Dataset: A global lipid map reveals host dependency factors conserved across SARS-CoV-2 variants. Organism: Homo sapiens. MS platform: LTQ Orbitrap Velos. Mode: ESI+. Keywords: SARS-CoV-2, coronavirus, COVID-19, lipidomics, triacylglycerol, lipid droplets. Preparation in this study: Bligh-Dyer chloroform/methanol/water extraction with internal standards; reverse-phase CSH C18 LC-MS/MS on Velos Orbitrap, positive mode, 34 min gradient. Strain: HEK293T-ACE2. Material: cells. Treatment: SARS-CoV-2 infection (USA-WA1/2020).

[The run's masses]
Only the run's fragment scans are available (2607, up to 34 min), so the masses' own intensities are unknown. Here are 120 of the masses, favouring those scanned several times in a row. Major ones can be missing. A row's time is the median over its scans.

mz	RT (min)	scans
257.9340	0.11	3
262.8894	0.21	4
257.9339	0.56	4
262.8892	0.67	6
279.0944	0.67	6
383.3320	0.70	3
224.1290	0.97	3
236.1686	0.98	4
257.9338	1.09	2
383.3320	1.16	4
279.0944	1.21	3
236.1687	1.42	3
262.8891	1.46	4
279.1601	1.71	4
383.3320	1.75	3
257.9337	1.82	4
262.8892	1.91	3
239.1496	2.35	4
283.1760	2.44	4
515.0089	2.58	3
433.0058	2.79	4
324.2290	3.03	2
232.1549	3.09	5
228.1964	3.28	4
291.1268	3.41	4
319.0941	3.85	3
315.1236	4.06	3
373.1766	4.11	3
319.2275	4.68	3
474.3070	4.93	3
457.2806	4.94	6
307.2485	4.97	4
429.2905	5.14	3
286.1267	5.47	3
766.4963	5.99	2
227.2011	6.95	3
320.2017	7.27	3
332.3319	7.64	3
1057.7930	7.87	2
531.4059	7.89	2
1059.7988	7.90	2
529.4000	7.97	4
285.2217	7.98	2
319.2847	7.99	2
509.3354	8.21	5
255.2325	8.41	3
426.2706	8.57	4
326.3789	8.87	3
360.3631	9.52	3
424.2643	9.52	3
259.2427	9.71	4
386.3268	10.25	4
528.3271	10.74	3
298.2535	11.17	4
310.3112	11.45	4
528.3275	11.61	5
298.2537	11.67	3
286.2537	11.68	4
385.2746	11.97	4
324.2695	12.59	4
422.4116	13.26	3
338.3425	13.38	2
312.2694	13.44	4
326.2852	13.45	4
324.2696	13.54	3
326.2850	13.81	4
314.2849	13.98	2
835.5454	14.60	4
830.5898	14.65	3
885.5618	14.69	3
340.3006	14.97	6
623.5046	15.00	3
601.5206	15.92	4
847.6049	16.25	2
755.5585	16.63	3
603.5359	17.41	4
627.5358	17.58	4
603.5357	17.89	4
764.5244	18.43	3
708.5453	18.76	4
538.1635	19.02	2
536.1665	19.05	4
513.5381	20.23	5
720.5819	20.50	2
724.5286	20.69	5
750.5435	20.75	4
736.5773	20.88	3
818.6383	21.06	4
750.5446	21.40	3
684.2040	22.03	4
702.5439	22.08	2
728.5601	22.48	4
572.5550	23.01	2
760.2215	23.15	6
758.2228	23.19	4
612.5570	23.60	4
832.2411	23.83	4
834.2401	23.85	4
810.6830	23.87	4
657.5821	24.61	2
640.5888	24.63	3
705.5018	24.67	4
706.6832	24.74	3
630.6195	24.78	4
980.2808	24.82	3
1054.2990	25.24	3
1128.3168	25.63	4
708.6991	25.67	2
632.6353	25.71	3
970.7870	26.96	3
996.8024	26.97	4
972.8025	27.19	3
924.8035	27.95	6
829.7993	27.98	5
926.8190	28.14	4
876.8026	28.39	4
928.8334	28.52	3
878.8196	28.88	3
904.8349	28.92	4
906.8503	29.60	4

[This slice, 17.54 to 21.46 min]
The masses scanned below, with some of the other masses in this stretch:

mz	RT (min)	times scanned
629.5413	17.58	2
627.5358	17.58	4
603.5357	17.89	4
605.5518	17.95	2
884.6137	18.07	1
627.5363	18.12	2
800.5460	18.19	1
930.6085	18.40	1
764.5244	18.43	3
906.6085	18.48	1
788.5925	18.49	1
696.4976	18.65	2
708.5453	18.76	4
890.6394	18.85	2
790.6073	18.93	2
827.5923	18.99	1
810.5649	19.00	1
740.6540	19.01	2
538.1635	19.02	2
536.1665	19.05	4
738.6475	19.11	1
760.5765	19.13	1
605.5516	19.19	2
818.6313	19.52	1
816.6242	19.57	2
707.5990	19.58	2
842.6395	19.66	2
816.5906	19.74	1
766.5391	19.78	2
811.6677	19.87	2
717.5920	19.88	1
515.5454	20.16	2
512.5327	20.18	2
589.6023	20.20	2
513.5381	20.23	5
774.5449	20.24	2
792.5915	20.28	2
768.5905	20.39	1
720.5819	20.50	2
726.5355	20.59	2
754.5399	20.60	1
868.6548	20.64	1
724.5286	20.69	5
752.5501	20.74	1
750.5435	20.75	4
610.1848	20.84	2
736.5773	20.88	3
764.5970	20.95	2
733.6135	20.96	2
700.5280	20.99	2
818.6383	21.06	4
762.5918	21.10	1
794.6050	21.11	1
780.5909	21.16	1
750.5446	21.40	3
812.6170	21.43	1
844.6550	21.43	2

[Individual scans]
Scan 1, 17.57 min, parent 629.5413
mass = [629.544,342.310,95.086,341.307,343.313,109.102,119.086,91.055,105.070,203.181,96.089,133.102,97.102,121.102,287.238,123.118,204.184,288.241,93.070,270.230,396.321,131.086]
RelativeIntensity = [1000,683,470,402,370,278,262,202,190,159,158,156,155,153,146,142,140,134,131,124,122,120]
By mass alone: 133.102 C10H13+, 131.086 C10H11+, 123.118 C9H15+, 121.102 C9H13+, 119.086 C9H11+, 109.102 C8H13+, 105.070 C8H9+, 97.102 C7H13+, 95.086 C7H11+, 93.070 C7H9+, 91.055 C7H7+. No formula scored well. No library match.

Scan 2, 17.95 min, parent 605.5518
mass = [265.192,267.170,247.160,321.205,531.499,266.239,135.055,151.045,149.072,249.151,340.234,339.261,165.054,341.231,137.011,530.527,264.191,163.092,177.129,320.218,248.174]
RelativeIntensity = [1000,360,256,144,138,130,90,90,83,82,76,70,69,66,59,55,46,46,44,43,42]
Ion formula C39H73O4+; adduct and structure open. This scan alone may not settle the call. Some main peaks are unassigned, so the spectrum may be mixed.

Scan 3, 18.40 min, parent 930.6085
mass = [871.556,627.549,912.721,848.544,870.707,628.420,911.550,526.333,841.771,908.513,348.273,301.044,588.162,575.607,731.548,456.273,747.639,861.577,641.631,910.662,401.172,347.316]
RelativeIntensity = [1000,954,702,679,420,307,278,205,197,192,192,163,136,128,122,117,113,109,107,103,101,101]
Tentative composition C49H89NO13P+.

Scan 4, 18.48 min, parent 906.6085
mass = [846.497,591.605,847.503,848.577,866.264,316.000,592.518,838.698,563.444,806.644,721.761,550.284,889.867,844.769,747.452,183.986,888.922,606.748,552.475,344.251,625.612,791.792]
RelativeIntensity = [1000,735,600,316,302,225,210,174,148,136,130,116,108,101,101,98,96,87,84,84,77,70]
Tentative composition C47H89NO13P+. Some main peaks are unassigned, so the spectrum may be mixed.

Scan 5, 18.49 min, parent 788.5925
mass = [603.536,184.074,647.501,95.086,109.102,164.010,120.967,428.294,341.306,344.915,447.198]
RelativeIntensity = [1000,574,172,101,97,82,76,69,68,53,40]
By mass alone: 109.102 C8H13+, 95.086 C7H11+. No formula scored well. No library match.

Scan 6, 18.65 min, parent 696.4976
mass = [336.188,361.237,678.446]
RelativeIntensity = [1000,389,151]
Ion C39H71NO7P+, likely [M+H]+ of C39H70NO7P; structure open. This scan alone may not settle the call. Estimated probability 0.93.

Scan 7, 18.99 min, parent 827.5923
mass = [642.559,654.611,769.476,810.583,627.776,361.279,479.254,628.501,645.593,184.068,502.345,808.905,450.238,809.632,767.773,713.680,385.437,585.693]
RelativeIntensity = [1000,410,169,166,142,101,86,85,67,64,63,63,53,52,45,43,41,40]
Tentative composition C45H84N2O9P+. This ion alone may not settle the call. Estimated probability 0.74.
Peak formulas, by exact mass: m/z 479.254 C21H40N2O8P+ | m/z 642.559 C38H77NO4P+ | m/z 645.593 C41H77N2O3+

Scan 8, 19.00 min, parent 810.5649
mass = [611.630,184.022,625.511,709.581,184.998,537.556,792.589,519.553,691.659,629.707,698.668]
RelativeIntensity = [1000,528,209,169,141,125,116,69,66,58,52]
Tentative composition C45H81NO9P+. This scan alone may not settle the call. Some main peaks are unassigned, so the spectrum may be mixed.

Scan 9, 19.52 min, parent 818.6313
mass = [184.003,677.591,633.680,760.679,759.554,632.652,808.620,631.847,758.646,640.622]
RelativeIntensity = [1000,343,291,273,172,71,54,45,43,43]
Tentative composition C52H84NO6+. Estimated probability 0.53.

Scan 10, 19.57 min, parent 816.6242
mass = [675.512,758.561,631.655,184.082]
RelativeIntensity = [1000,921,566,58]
Tentative composition C44H87N3O8P+. This ion alone may not settle the call. Estimated probability 0.60.
Peak formulas, by exact mass: m/z 675.512 C41H72O5P+ | m/z 758.561 C41H79N2O8P+•

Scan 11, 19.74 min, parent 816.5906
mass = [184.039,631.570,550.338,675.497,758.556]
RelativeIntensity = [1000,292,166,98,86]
Tentative composition C48H83NO7P+. This scan alone may not settle the call.

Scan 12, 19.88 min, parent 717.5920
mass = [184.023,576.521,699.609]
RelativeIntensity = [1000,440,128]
Tentative composition C40H82N2O6P+. This scan alone may not settle the call.

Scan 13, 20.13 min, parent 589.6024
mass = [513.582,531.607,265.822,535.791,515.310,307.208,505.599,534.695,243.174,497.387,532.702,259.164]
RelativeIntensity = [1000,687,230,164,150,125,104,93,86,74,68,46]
Reads as inorganic or metal-containing ion. Estimated probability 0.65.

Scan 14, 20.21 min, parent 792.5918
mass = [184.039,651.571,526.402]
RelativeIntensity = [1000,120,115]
Tentative composition C46H83NO7P+. This scan alone may not settle the call.

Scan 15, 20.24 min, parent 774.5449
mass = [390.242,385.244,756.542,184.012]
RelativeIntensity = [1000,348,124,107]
Tentative composition C45H77NO7P+. This scan alone may not settle the call. Estimated probability 0.72.
Peak formulas, by exact mass: m/z 390.242 C19H37NO5P+

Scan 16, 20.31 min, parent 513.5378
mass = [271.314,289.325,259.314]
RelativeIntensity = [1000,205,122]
Reads as inorganic or metal-containing ion. This scan alone may not settle the call. Estimated probability 0.78.

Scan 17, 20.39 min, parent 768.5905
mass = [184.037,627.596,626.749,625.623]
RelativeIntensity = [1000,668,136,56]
A weak lead: PC O-36:4, C44H82NO7P, [M+H]+. Estimated probability 0.59.
Peak formulas, by exact mass: m/z 184.037 C4H11NO5P+

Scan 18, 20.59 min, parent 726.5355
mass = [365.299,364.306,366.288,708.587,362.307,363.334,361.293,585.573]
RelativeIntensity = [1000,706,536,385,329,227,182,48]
Tentative composition C41H75NO7P+. What was isolated is the M+2 isotope of that ion.

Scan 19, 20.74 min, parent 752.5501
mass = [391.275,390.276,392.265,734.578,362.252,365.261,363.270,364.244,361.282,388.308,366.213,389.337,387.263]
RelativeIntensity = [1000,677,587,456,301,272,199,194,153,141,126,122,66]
Tentative composition C43H77NO7P+. What was isolated is the M+2 isotope of that ion.

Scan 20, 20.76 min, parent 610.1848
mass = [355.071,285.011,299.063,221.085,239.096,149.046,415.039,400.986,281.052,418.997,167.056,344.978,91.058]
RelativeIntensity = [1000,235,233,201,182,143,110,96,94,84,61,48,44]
Reads as siloxane background ion. Estimated probability 0.95.

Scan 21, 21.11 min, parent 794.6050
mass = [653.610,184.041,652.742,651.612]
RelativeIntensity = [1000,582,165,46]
Tentative composition C46H85NO7P+.

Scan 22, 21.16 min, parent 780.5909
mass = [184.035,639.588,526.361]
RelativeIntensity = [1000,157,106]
Tentative composition C45H83NO7P+.

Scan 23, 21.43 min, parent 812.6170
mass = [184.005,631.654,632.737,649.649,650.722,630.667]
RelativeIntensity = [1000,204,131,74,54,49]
Tentative composition C46H87NO8P+. This scan alone may not settle the call. Some main peaks are unassigned, so the spectrum may be mixed.

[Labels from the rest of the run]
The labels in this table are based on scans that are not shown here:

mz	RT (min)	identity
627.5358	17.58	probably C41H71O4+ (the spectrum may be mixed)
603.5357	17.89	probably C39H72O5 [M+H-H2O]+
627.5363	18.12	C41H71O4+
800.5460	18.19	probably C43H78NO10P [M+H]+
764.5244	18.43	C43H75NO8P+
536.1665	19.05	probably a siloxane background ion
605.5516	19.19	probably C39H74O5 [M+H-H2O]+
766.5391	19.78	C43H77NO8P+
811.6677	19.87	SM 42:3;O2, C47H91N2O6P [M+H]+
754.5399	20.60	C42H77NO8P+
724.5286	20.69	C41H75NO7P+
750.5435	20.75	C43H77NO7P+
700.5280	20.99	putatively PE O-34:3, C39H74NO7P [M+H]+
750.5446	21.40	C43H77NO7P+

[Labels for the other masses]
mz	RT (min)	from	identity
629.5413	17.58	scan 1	unlabelled
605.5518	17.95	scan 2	probably C39H73O4+ (the spectrum may be mixed)
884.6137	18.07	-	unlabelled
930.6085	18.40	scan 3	tentatively C49H89NO13P+
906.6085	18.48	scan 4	tentatively C47H89NO13P+ (the spectrum may be mixed)
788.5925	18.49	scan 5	unlabelled
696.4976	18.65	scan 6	probably C39H70NO7P [M+H]+
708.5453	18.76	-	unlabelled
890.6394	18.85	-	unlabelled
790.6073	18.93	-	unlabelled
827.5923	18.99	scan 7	tentatively C45H84N2O9P+
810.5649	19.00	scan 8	tentatively C45H81NO9P+ (the spectrum may be mixed)
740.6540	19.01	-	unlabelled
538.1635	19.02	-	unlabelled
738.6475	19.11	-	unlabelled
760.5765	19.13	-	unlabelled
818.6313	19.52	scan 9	tentatively C52H84NO6+
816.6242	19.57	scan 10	tentatively C44H87N3O8P+
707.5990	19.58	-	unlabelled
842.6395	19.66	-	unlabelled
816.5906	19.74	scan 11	tentatively C48H83NO7P+
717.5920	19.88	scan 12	tentatively C40H82N2O6P+
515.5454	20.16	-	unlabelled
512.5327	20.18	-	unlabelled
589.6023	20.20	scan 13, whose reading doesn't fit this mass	unlabelled
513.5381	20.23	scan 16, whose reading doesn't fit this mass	unlabelled
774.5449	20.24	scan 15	tentatively C45H77NO7P+
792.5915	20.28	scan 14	tentatively C46H83NO7P+
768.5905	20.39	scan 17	tentatively PC O-36:4, C44H82NO7P [M+H]+
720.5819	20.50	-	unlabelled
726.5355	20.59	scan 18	perhaps an isotope peak of C41H75NO7P+
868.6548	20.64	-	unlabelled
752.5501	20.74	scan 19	perhaps an isotope peak of C43H77NO7P+
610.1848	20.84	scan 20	probably a siloxane background ion
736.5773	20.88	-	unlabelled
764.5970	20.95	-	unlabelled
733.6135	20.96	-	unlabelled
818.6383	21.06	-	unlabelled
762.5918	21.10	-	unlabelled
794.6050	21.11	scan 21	tentatively C46H85NO7P+
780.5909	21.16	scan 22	tentatively C45H83NO7P+
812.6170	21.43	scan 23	tentatively C46H87NO8P+ (the spectrum may be mixed)
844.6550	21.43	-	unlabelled